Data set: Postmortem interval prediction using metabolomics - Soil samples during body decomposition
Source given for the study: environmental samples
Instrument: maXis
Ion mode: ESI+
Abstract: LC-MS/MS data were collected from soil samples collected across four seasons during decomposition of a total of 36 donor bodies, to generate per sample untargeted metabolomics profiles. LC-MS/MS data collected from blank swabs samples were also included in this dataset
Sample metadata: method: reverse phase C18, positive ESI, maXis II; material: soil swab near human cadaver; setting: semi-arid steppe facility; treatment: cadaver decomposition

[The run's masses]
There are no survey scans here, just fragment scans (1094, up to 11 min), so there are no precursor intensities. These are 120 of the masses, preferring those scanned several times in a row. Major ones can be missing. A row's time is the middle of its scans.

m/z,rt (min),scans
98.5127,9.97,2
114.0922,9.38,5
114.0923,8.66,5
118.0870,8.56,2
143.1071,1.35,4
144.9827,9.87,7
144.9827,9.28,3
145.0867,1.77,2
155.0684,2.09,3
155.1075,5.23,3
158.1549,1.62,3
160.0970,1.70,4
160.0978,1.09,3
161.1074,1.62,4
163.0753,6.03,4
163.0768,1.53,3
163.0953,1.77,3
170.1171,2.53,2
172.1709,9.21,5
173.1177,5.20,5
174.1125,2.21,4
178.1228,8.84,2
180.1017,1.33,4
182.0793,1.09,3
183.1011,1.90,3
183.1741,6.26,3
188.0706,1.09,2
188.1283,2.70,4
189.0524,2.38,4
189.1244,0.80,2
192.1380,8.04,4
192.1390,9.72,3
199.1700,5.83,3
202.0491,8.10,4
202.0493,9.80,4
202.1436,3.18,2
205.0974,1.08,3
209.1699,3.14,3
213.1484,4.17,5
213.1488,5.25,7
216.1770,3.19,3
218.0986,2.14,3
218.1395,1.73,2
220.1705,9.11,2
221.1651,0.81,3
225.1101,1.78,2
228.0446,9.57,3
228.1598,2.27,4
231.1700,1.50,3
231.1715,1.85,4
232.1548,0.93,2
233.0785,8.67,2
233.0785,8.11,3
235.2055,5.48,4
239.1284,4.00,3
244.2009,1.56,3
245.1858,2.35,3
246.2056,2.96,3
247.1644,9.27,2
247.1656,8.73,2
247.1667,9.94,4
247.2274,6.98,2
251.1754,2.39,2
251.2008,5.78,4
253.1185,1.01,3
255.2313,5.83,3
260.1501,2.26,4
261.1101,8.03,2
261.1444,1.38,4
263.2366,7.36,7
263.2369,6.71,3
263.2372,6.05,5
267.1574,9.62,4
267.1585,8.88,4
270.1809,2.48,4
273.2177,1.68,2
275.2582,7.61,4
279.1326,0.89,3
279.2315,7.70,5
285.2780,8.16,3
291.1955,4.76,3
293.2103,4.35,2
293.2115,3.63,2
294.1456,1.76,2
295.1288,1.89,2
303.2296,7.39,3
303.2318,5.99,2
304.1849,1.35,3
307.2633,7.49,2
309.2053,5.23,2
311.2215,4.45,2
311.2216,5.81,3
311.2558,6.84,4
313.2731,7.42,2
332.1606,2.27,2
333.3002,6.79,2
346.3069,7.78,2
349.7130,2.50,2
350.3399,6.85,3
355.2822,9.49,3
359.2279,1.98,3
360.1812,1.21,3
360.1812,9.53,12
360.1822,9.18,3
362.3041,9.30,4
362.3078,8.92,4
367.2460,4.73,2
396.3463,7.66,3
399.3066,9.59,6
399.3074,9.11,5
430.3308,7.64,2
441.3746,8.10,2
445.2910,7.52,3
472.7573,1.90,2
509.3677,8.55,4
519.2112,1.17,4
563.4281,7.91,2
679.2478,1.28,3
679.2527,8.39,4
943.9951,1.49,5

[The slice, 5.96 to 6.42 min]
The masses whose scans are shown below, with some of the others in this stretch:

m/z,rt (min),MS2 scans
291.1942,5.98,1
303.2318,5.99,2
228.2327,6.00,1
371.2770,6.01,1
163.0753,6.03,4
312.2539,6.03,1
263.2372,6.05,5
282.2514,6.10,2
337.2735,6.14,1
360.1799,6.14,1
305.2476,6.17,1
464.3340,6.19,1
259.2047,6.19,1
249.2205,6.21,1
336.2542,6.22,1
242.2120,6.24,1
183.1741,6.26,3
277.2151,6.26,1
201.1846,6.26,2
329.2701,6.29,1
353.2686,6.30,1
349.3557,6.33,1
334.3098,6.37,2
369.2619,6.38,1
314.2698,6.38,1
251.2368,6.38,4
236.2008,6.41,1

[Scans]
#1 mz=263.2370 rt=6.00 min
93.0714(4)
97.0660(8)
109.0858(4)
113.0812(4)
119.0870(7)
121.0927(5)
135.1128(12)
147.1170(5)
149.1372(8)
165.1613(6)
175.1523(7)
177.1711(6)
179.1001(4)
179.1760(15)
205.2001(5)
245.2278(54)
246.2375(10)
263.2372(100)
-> Ion formula C18H31O+; adduct and structure open. (p = 0.97).
Annotated peaks:
  263.2372 C18H31O+ (precursor)
  245.2278 C18H29+
  147.1170 C11H15+
  119.0870 C9H11+
  97.0660 C6H9O+
  93.0714 C7H9+

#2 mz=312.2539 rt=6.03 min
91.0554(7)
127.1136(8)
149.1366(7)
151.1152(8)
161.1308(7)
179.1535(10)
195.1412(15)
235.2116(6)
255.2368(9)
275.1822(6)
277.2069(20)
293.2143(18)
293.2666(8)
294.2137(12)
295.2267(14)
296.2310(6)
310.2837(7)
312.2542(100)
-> Precursor loses NH3 to 295.2267. No confident formula. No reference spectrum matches.

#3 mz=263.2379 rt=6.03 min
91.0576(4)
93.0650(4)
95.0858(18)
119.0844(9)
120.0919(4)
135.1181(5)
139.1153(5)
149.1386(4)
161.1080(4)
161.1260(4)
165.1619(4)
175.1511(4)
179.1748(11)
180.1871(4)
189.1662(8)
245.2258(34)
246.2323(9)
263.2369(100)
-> Ion formula probably C18H31O+. (p = 0.83).
Annotated peaks:
  263.2369 C18H31O+ (precursor)
  245.2258 C18H29+
  165.1619 C12H21+
  135.1181 C10H15+
  119.0844 C9H11+
  95.0858 C7H11+

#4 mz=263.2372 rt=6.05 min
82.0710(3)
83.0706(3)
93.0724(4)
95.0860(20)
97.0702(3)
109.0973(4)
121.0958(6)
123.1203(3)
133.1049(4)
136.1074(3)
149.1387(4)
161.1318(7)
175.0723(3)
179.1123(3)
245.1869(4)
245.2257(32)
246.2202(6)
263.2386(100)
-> Ion formula C18H31O+; adduct and structure open. (p = 0.91).
Annotated peaks:
  263.2386 C18H31O+ (precursor)
  245.2257 C18H29+
  161.1318 C12H17+
  95.0860 C7H11+

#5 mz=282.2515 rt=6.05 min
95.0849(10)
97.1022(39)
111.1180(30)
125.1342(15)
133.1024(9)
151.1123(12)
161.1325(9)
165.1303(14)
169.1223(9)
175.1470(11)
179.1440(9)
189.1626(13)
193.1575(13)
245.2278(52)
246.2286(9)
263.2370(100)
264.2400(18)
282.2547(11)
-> Ion formula probably C18H33O2+. The selected precursor is its M+1 isotope peak. (p = 0.70)

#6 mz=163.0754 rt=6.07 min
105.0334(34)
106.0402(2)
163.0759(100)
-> Ion formula C10H11O2+; adduct and structure open. Possibly formed in the source. (p = 0.90).
Annotated peaks:
  163.0759 C10H11O2+ (precursor)
  105.0334 C7H5O+

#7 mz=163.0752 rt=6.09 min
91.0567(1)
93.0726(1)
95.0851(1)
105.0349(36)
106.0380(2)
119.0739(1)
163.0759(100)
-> Ion formula C10H11O2+; adduct and structure open. Possibly formed in the source. (p = 1.00).
Annotated peaks:
  163.0759 C10H11O2+ (precursor)
  105.0349 C7H5O+

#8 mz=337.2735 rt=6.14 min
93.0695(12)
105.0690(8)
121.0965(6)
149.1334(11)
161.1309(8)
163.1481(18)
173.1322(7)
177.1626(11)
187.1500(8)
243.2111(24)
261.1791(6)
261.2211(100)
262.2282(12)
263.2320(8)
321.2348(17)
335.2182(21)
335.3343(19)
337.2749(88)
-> C21H37O3+; most likely C21H36O3 as [M+H]+. No structure assigned. (p = 0.79).
Annotated peaks:
  337.2749 C21H37O3+ (precursor)
  261.2211 C18H29O+
  243.2111 C18H27+
  177.1626 C13H21+
  173.1322 C13H17+
  163.1481 C12H19+
  161.1309 C12H17+
  149.1334 C11H17+
  105.0690 C8H9+
  93.0695 C7H9+
Ranked candidates for C21H36O3 [M+H]+:
  2-methoxyethyl (6Z,9Z,12Z)-octadeca-6,9,12-trienoate, CCCCCC=CCC=CCC=CCCCCC(=O)OCCOC (20%)
  3-hydroxypropyl (6Z,9Z,12Z)-octadeca-6,9,12-trienoate, CCCCCC=CCC=CCC=CCCCCC(=O)OCCCO (16%)
  2-methoxyethyl (9Z,12Z,15Z)-octadeca-9,12,15-trienoate, CCC=CCC=CCC=CCCCCCCCC(=O)OCCOC (5%)
  3-hydroxypropyl (9Z,12Z,15Z)-octadeca-9,12,15-trienoate, CCC=CCC=CCC=CCCCCCCCC(=O)OCCCO (4%)
  other (55%)

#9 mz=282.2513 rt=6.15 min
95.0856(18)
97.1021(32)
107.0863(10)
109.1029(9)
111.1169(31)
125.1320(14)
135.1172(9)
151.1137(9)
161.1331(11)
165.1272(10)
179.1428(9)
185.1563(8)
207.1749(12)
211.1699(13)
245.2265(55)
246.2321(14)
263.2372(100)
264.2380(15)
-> Ion formula probably C18H33O2+. The selected precursor is its M+1 isotope peak. (p = 0.79)

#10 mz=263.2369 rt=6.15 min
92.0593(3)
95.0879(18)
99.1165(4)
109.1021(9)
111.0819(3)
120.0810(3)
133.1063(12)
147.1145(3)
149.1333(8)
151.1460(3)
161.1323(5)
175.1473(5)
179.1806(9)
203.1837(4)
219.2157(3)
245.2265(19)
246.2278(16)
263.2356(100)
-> Precursor loses H2O to 245.2265. Fragments with one fitting formula: 149.1333 C11H17+, 109.1021 C8H13+, 99.1165 C7H15+. No confident formula. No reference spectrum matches.

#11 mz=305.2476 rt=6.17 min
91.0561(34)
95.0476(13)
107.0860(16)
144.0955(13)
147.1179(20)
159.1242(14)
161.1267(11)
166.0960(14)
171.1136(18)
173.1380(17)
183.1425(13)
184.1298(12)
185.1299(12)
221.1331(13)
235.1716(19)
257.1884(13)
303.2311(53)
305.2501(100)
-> Ion formula probably C20H33O2+.

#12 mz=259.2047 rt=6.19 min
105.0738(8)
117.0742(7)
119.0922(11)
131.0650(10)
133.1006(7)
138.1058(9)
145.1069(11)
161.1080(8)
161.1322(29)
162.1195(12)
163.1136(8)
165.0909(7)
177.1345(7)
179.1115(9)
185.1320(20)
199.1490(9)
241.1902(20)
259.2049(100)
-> Ion formula probably C18H27O+.

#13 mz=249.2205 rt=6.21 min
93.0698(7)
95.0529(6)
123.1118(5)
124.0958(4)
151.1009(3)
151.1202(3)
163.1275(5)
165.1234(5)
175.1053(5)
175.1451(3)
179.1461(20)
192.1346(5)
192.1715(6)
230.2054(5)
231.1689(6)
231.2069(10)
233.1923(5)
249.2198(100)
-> Ion formula probably C17H29O+. Possibly formed in the source.

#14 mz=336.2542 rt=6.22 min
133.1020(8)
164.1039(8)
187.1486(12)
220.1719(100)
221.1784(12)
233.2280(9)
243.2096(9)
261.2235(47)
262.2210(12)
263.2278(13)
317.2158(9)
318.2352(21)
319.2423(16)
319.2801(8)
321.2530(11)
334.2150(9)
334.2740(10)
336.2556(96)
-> Ion formula probably C20H34NO3+. (p = 0.54).
Annotated peaks:
  336.2556 C20H34NO3+ (precursor)
  261.2235 C18H29O+
  243.2096 C18H27+
  233.2280 C17H29+
  220.1719 C14H22NO+
  187.1486 C14H19+
  133.1020 C10H13+

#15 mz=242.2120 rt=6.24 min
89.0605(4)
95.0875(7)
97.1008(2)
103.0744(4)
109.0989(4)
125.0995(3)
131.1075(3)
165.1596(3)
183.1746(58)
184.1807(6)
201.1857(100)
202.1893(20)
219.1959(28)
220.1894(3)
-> Ion formula probably C14H28NO2+. (p = 0.87).
Annotated peaks:
  201.1857 C12H25O2+
  183.1746 C12H23O+

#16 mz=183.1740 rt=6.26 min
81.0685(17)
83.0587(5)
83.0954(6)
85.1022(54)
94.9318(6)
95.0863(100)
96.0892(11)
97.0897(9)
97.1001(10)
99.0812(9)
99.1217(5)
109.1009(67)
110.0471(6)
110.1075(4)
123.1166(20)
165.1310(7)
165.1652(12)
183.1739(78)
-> Ion formula C12H23O+; adduct and structure open. (p = 1.00).
Annotated peaks:
  183.1739 C12H23O+ (precursor)
  165.1652 C12H21+
  123.1166 C9H15+
  109.1009 C8H13+
  99.0812 C6H11O+
  97.1001 C7H13+
  95.0863 C7H11+
  85.1022 C6H13+
  81.0685 C6H9+

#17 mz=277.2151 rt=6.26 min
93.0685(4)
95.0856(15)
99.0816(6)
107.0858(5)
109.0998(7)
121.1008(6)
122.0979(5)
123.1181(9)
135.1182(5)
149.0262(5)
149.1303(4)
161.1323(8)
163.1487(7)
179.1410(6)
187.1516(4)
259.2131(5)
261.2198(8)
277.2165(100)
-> Ion formula C18H29O2+; adduct and structure open. (p = 0.99).
Annotated peaks:
  277.2165 C18H29O2+ (precursor)
  179.1410 C12H19O+
  163.1487 C12H19+
  161.1323 C12H17+
  135.1182 C10H15+
  123.1181 C9H15+
  121.1008 C9H13+
  109.0998 C8H13+
  107.0858 C8H11+
  99.0816 C6H11O+
  95.0856 C7H11+
  93.0685 C7H9+

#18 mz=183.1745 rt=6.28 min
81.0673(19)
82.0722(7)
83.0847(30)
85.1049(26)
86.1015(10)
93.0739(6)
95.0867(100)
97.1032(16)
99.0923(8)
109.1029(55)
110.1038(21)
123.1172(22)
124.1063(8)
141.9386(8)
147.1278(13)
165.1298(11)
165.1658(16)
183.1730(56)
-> C12H23O+; most likely C12H24O2 as [M+H-H2O]+. No structure assigned. This scan alone may not settle the call. (p = 0.79).
Annotated peaks:
  183.1730 C12H23O+ (precursor)
  123.1172 C9H15+
  109.1029 C8H13+
  95.0867 C7H11+
  83.0847 C6H11+
Ranked candidates for C12H24O2 [M+H-H2O]+:
  Dodecanoic acid, CCCCCCCCCCCC(=O)O (23%)
  other (77%)

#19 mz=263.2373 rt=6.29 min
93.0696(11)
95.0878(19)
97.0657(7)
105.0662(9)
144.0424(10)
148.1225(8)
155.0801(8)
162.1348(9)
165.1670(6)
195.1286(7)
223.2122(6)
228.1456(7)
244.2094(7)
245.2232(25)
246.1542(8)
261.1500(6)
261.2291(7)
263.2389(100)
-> Ion formula probably C18H31O+. This scan alone may not settle the call.

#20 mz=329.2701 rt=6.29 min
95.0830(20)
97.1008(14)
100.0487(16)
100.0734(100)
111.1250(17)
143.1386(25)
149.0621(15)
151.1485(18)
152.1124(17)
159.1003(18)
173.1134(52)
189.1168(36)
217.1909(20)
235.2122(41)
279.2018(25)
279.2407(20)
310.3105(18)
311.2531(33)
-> Fragments with one fitting formula: 100.0487 C3H6N3O+, 97.1008 C7H13+. No confident formula. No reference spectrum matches.

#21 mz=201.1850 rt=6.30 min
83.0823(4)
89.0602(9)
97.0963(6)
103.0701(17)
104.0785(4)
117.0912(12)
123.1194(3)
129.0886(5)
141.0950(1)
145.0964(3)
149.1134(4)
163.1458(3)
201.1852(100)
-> C12H25O2+; most likely C12H24O2 as [M+H]+. No structure assigned.

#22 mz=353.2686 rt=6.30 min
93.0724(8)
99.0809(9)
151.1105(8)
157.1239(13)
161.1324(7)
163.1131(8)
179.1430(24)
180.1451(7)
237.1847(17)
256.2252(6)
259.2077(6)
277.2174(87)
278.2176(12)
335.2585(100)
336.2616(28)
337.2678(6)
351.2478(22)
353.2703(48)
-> C21H37O4+; most likely C21H36O4 as [M+H]+. No structure assigned. (p = 0.94).
Annotated peaks:
  353.2703 C21H37O4+ (precursor)
  335.2585 C21H35O3+
  277.2174 C18H29O2+
  259.2077 C18H27O+
  237.1847 C15H25O2+
  179.1430 C12H19O+
  163.1131 C11H15O+
  161.1324 C12H17+
  157.1239 C9H17O2+
  151.1105 C10H15O+
  99.0809 C6H11O+

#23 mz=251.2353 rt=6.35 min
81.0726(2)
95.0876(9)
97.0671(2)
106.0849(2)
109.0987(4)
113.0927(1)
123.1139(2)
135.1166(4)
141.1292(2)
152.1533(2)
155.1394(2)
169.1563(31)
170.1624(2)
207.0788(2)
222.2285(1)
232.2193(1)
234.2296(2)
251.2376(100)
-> Ion formula C17H31O+; adduct and structure open. This scan alone may not settle the call.

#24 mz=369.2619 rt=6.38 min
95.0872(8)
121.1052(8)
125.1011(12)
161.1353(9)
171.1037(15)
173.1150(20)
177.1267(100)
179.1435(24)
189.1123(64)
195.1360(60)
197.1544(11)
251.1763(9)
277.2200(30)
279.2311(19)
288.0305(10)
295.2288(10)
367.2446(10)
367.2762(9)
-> Ion formula probably C21H37O5+. (p = 0.57).
Annotated peaks:
  295.2288 C18H31O3+
  279.2311 C18H31O2+
  197.1544 C12H21O2+
  195.1360 C12H19O2+
  189.1123 C9H17O4+
  179.1435 C12H19O+
  177.1267 C12H17O+
  95.0872 C7H11+

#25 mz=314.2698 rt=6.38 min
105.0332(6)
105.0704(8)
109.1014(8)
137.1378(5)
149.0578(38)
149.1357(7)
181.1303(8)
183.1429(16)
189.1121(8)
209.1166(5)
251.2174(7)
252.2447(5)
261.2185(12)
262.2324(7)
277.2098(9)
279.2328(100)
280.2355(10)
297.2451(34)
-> C18H36NO3+; most likely C18H32O3 as [M+NH4]+. No structure assigned. (p = 0.77).
Annotated peaks:
  297.2451 C18H33O3+
  279.2328 C18H31O2+
  261.2185 C18H29O+
  109.1014 C8H13+
  105.0704 C8H9+
  105.0332 C7H5O+

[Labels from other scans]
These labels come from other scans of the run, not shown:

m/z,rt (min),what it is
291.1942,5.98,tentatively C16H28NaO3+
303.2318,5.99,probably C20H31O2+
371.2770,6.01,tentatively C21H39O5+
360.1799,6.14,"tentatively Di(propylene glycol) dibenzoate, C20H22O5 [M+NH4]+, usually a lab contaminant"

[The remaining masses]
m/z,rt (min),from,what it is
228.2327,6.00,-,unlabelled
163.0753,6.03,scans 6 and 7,C10H11O2+
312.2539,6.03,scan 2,unlabelled
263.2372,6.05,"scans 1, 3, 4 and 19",C18H31O+
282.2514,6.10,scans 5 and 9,perhaps an isotope peak of C18H33O2+
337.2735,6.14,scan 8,probably C21H36O3 [M+H]+
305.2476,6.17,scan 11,tentatively C20H33O2+
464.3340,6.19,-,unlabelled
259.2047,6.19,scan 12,tentatively C18H27O+
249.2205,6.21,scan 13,tentatively C17H29O+
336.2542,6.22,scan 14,tentatively C20H34NO3+
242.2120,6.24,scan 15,tentatively C14H28NO2+
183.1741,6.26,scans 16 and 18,probably C12H24O2 [M+H-H2O]+
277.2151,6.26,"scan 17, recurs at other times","C18H29O2+ (perhaps background, or a peak's tail)"
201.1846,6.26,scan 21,probably C12H24O2 [M+H]+
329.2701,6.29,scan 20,unlabelled
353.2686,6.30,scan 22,probably C21H36O4 [M+H]+
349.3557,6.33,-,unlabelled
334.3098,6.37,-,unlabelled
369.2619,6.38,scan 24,tentatively C21H37O5+
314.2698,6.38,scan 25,probably C18H32O3 [M+NH4]+
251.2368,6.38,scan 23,probably C17H31O+
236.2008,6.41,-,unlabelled